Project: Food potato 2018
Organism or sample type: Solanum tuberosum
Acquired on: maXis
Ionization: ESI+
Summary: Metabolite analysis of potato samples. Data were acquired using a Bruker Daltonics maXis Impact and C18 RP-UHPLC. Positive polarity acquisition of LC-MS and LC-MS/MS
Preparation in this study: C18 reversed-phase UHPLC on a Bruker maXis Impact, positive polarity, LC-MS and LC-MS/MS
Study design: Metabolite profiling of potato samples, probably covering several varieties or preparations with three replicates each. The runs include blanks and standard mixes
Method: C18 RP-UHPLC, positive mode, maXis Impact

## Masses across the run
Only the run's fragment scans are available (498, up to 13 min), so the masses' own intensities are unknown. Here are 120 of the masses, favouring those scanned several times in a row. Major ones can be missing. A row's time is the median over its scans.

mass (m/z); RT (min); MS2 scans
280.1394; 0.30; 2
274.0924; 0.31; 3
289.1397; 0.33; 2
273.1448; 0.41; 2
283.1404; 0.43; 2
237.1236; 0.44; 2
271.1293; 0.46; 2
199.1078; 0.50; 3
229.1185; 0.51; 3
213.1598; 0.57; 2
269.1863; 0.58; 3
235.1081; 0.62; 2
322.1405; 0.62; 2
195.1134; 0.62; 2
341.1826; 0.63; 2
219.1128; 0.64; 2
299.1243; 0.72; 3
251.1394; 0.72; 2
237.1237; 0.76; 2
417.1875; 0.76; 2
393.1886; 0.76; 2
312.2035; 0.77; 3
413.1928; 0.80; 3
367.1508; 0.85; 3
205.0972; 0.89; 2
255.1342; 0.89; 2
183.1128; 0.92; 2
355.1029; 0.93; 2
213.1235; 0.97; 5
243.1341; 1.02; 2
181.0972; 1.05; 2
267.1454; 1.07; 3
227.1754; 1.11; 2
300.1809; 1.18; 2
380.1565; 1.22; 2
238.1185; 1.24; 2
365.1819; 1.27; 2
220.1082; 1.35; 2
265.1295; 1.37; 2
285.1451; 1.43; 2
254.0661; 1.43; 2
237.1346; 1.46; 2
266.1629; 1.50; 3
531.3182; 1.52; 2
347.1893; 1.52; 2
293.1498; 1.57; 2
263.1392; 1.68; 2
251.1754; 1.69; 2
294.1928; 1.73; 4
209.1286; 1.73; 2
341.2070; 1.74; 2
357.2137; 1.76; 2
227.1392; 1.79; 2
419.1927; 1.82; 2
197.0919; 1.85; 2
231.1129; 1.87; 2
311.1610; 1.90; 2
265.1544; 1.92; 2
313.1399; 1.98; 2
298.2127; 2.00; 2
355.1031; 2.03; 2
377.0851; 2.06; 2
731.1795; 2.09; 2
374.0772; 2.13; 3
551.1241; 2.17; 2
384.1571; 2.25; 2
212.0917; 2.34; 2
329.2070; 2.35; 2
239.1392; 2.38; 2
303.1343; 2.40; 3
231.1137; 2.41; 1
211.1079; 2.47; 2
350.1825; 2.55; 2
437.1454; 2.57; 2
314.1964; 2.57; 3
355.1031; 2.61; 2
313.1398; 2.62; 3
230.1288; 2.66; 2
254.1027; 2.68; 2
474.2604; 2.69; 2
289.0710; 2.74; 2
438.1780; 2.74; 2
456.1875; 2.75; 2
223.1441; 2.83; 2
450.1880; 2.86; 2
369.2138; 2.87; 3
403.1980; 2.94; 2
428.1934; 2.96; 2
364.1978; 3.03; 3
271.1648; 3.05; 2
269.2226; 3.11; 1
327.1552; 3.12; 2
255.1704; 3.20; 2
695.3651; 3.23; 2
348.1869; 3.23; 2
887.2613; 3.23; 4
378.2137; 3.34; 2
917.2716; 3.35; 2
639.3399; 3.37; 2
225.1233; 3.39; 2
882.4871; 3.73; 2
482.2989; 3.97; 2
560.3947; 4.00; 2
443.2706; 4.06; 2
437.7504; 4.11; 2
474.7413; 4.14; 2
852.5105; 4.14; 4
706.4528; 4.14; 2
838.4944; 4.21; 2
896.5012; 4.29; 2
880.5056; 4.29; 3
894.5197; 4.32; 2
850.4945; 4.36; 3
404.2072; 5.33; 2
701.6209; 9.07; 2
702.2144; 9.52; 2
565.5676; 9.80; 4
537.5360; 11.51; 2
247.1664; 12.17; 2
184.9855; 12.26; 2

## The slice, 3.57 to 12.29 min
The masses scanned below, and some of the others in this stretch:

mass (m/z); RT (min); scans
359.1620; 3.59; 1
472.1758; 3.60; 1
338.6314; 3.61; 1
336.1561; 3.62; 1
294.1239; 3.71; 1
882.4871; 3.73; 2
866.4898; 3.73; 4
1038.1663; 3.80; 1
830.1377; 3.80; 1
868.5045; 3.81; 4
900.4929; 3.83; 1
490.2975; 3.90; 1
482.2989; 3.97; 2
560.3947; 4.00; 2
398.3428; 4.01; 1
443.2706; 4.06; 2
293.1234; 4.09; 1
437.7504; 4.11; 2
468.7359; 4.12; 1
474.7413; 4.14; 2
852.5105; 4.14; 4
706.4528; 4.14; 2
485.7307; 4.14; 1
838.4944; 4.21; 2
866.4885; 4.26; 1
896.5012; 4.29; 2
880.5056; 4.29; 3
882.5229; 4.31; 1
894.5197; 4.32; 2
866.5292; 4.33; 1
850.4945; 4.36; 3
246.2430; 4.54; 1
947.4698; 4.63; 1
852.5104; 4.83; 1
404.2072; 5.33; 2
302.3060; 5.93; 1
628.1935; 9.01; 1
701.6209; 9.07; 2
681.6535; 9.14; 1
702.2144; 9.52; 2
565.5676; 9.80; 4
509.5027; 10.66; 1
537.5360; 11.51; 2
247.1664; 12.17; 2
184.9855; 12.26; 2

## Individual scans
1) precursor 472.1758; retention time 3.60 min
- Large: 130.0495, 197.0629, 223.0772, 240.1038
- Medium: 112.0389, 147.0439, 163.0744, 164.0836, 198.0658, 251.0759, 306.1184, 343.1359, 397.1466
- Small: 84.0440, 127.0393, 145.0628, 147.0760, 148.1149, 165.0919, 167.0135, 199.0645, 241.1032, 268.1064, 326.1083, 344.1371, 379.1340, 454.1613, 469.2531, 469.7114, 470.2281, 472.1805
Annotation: Tentatively CC(C)(C)c1cc(O)c(SCC(NC(=O)CCC(N)C(=O)O)C(=O)NCC(=O)O)cc1O or a related isomer (C20H29N3O8S, [M+H]+). Confidence 0.50. Likely class: Carboxylic acids and derivatives.
Ranked candidates for C20H29N3O8S [M+H]+:
- CC(C)(C)c1cc(O)c(SCC(NC(=O)CCC(N)C(=O)O)C(=O)NCC(=O)O)cc1O (12%)
- something else (88%)
Peak assignments:
- m/z 84.0440 C4H6NO+
- m/z 112.0389 C5H6NO2+
- m/z 127.0393 C6H7O3+
- m/z 130.0495 C5H8NO3+
- m/z 147.0439 C9H7O2+
- m/z 147.0760 C5H11N2O3+
- m/z 148.1149 C7H18NS+
- m/z 163.0744 C10H11O2+
- m/z 164.0836 C10H12O2+•
- m/z 197.0629 C10H13O2S+
- m/z 223.0772 C10H13N3OS+•
- m/z 240.1038 C12H18NO2S+
- m/z 251.0759 C9H15O8+
- m/z 306.1184 C12H20NO8+
- m/z 397.1466 C17H23N3O8+•
- m/z 454.1613 C20H28N3O7S+ (loss of H2O)

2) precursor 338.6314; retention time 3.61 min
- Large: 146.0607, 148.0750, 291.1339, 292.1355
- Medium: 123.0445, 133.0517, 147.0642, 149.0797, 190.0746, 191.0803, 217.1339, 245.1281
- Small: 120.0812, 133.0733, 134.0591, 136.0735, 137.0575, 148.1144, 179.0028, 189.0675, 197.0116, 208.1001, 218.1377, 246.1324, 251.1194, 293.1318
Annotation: Low-mass fragments fit 123.0445 C7H7O2+, 120.0812 C8H10N+.

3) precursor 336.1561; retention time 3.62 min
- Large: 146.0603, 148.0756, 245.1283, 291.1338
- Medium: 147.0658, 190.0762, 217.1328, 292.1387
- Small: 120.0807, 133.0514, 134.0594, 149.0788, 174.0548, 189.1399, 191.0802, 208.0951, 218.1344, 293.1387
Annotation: Tentative composition C16H22N3O5+. Confidence 0.61.
Ranked candidates for C16H21N3O5 [M+H]+:
- NC(=O)C1CCOc2ccccc2N1CC(=O)N1CC(O)C(O)C1 (33%)
- something else (67%)
Peak assignments:
- m/z 120.0807 C8H10N+
- m/z 134.0594 C8H8NO+
- m/z 146.0603 C9H8NO+
- m/z 148.0756 C9H10NO+
- m/z 174.0548 C10H8NO2+
- m/z 217.1328 C13H17N2O+
- m/z 245.1283 C14H17N2O2+ (loss of C2H5NO3)
- m/z 291.1338 C15H19N2O4+ (loss of CH3NO)

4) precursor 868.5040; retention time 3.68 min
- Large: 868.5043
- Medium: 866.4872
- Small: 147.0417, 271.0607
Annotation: Tentative composition C44H71N5NaO11+.

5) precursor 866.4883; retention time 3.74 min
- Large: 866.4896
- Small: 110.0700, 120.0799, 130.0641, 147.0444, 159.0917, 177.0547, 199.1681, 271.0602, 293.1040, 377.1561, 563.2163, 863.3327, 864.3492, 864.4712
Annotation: Low-mass fragments fit 159.0917 C10H11N2+, 120.0799 C8H10N+.

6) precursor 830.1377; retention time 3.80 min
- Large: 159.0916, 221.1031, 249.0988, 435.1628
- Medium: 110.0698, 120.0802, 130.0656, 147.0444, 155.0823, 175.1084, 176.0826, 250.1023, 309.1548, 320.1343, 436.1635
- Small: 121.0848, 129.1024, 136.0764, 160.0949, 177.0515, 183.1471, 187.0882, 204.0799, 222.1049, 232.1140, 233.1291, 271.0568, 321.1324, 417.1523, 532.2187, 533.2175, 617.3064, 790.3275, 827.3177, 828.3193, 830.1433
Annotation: Low-mass fragments fit 159.0916 C10H11N2+, 130.0656 C9H8N+, 120.0802 C8H10N+.

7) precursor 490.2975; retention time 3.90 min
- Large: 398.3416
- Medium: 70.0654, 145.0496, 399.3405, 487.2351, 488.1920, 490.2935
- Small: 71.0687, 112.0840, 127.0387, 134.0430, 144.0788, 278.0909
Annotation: Low-mass fragments fit 127.0387 C6H7O3+, 70.0654 C4H8N+.

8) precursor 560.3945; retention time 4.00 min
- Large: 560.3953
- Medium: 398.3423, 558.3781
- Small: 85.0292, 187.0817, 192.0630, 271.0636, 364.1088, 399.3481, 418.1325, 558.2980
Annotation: Tentative composition C33H54NO6+. Confidence 0.67. Likely class: Steroids and steroid derivatives.
Peak assignments:
- m/z 85.0292 C4H5O2+
- m/z 398.3423 C27H44NO+
- m/z 560.3953 precursor

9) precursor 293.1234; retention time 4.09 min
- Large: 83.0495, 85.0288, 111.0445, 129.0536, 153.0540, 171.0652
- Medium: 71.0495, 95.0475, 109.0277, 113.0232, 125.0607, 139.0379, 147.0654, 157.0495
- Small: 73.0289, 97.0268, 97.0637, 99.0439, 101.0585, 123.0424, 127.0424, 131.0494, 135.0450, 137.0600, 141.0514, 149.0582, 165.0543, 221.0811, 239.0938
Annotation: The ion is C12H21O8+. Confidence 1.00.
Peak assignments:
- m/z 71.0495 C4H7O+
- m/z 73.0289 C3H5O2+
- m/z 83.0495 C5H7O+
- m/z 85.0288 C4H5O2+
- m/z 97.0637 C6H9O+
- m/z 99.0439 C5H7O2+
- m/z 109.0277 C6H5O2+
- m/z 111.0445 C6H7O2+
- m/z 113.0232 C5H5O3+
- m/z 129.0536 C6H9O3+
- m/z 131.0494 C9H7O+
- m/z 137.0600 C8H9O2+
- m/z 139.0379 C7H7O3+
- m/z 147.0654 C6H11O4+
- m/z 153.0540 C8H9O3+
- m/z 157.0495 C7H9O4+
- m/z 165.0543 C9H9O3+
- m/z 171.0652 C8H11O4+
- m/z 221.0811 C12H13O4+

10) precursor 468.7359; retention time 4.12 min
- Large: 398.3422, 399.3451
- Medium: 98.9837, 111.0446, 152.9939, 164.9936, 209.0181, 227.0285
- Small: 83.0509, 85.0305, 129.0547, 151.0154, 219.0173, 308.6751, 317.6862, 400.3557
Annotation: Low-mass fragments fit 129.0547 C6H9O3+, 111.0446 C6H7O2+.

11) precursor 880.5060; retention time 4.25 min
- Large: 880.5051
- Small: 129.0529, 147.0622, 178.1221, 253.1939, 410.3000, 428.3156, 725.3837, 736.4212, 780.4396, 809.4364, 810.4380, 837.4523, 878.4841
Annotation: Tentative composition C46H74NO15+.

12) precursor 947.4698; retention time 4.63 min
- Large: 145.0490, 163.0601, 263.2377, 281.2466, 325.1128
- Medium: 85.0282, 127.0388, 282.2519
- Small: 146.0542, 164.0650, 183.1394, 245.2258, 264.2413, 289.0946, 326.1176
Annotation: The ion is C42H75O23+. Confidence 0.98.
Peak assignments:
- m/z 85.0282 C4H5O2+
- m/z 127.0388 C6H7O3+
- m/z 145.0490 C6H9O4+
- m/z 163.0601 C6H11O5+
- m/z 245.2258 C18H29+
- m/z 263.2377 C18H31O+
- m/z 281.2466 C18H33O2+
- m/z 325.1128 C12H21O10+

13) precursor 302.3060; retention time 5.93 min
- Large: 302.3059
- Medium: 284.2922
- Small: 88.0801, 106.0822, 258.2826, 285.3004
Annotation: The ion is C18H40NO2+.

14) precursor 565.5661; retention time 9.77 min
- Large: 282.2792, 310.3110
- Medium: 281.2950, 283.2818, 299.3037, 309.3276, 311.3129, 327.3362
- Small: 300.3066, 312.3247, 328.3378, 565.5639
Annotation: [M+H]+ of C36H72N2O2; probably N-[2-(hexadecanoylamino)ethyl]octadecanamide, CCCCCCCCCCCCCCCCCC(=O)NCCNC(=O)CCCCCCCCCCCCCCC or a near isomer. Confidence 0.73. Likely class: Fatty Acyls.
Peak assignments:
- m/z 281.2950 C18H37N2+
- m/z 282.2792 C18H36NO+
- m/z 310.3110 C20H40NO+
- m/z 312.3247 C20H42NO+
- m/z 327.3362 C20H43N2O+
- m/z 565.5639 precursor

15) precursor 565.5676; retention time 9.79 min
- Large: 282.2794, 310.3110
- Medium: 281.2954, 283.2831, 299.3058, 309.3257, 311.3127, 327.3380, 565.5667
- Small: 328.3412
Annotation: [M+H]+ of C36H72N2O2; probably N-[2-(hexadecanoylamino)ethyl]octadecanamide, CCCCCCCCCCCCCCCCCC(=O)NCCNC(=O)CCCCCCCCCCCCCCC or a near isomer. Confidence 0.73. Likely class: Fatty Acyls.
Peak assignments:
- m/z 281.2954 C18H37N2+
- m/z 282.2794 C18H36NO+
- m/z 299.3058 C18H39N2O+
- m/z 309.3257 C20H41N2+
- m/z 310.3110 C20H40NO+
- m/z 327.3380 C20H43N2O+
- m/z 565.5667 precursor

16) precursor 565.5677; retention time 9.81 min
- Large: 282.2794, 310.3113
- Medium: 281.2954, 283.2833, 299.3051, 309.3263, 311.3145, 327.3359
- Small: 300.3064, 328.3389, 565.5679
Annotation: [M+H]+ of C36H72N2O2; probably N-[2-(hexadecanoylamino)ethyl]octadecanamide, CCCCCCCCCCCCCCCCCC(=O)NCCNC(=O)CCCCCCCCCCCCCCC or a near isomer. Confidence 0.73. Likely class: Fatty Acyls.
Peak assignments:
- m/z 281.2954 C18H37N2+
- m/z 282.2794 C18H36NO+
- m/z 299.3051 C18H39N2O+
- m/z 309.3263 C20H41N2+
- m/z 310.3113 C20H40NO+
- m/z 327.3359 C20H43N2O+
- m/z 565.5679 precursor

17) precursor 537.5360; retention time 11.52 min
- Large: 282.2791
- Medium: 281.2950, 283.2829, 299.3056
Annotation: Tentatively N-[2-(hexadecanoylamino)ethyl]hexadecanamide, CCCCCCCCCCCCCCCC(=O)NCCNC(=O)CCCCCCCCCCCCCCC or a related isomer (C34H68N2O2, [M+H]+). Confidence 0.68. Likely class: Fatty Acyls.
Peak assignments:
- m/z 281.2950 C18H37N2+
- m/z 282.2791 C18H36NO+
- m/z 299.3056 C18H39N2O+

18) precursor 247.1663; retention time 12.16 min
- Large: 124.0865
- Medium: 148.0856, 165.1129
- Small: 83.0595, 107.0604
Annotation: Tentative composition C12H19N6+. Confidence 0.74.
Peak assignments:
- m/z 83.0595 C4H7N2+
- m/z 107.0604 C6H7N2+
- m/z 124.0865 C6H10N3+
- m/z 165.1129 C8H13N4+ (loss of C4H6N2)

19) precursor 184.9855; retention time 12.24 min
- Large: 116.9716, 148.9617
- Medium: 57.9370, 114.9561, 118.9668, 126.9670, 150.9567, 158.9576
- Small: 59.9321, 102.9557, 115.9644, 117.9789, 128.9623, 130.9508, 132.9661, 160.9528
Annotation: Reads as inorganic or metal-containing ion. Confidence 0.80.

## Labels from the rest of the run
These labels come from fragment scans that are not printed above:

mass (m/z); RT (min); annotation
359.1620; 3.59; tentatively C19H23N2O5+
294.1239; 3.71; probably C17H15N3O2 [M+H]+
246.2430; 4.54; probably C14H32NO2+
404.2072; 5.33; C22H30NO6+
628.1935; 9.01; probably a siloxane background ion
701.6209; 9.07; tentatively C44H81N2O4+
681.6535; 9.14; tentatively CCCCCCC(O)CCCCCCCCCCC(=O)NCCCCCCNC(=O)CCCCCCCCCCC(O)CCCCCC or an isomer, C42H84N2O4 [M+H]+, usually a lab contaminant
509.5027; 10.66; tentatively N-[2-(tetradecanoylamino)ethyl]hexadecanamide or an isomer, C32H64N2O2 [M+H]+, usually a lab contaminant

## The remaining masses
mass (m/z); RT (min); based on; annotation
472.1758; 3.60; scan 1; tentatively CC(C)(C)c1cc(O)c(SCC(NC(=O)CCC(N)C(=O)O)C(=O)NCC(=O)O)cc1O or an isomer, C20H29N3O8S [M+H]+
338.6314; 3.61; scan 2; not assigned
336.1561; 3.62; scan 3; tentatively C16H22N3O5+
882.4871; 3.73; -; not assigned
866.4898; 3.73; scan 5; not assigned
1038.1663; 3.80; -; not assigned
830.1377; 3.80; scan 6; not assigned
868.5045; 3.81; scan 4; tentatively C44H71N5NaO11+
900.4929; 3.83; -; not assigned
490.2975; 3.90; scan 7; not assigned
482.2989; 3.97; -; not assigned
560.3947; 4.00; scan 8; tentatively C33H54NO6+
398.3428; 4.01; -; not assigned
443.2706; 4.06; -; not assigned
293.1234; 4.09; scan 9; C12H21O8+
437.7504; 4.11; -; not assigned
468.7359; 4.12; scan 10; not assigned
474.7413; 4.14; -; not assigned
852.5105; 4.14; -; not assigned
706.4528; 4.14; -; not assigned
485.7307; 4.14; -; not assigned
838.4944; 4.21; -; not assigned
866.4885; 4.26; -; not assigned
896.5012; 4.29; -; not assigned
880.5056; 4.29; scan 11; tentatively C46H74NO15+
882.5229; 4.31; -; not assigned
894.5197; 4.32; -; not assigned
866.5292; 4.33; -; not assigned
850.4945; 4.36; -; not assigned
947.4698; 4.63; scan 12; C42H75O23+
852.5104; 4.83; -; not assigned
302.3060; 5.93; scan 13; probably C18H40NO2+
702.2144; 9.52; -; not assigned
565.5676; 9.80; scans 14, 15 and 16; likely N-[2-(hexadecanoylamino)ethyl]octadecanamide or an isomer, C36H72N2O2 [M+H]+, usually a lab contaminant
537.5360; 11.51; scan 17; tentatively N-[2-(hexadecanoylamino)ethyl]hexadecanamide or an isomer, C34H68N2O2 [M+H]+, usually a lab contaminant
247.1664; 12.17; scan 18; tentatively C12H19N6+
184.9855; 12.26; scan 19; probably an inorganic or metal-containing ion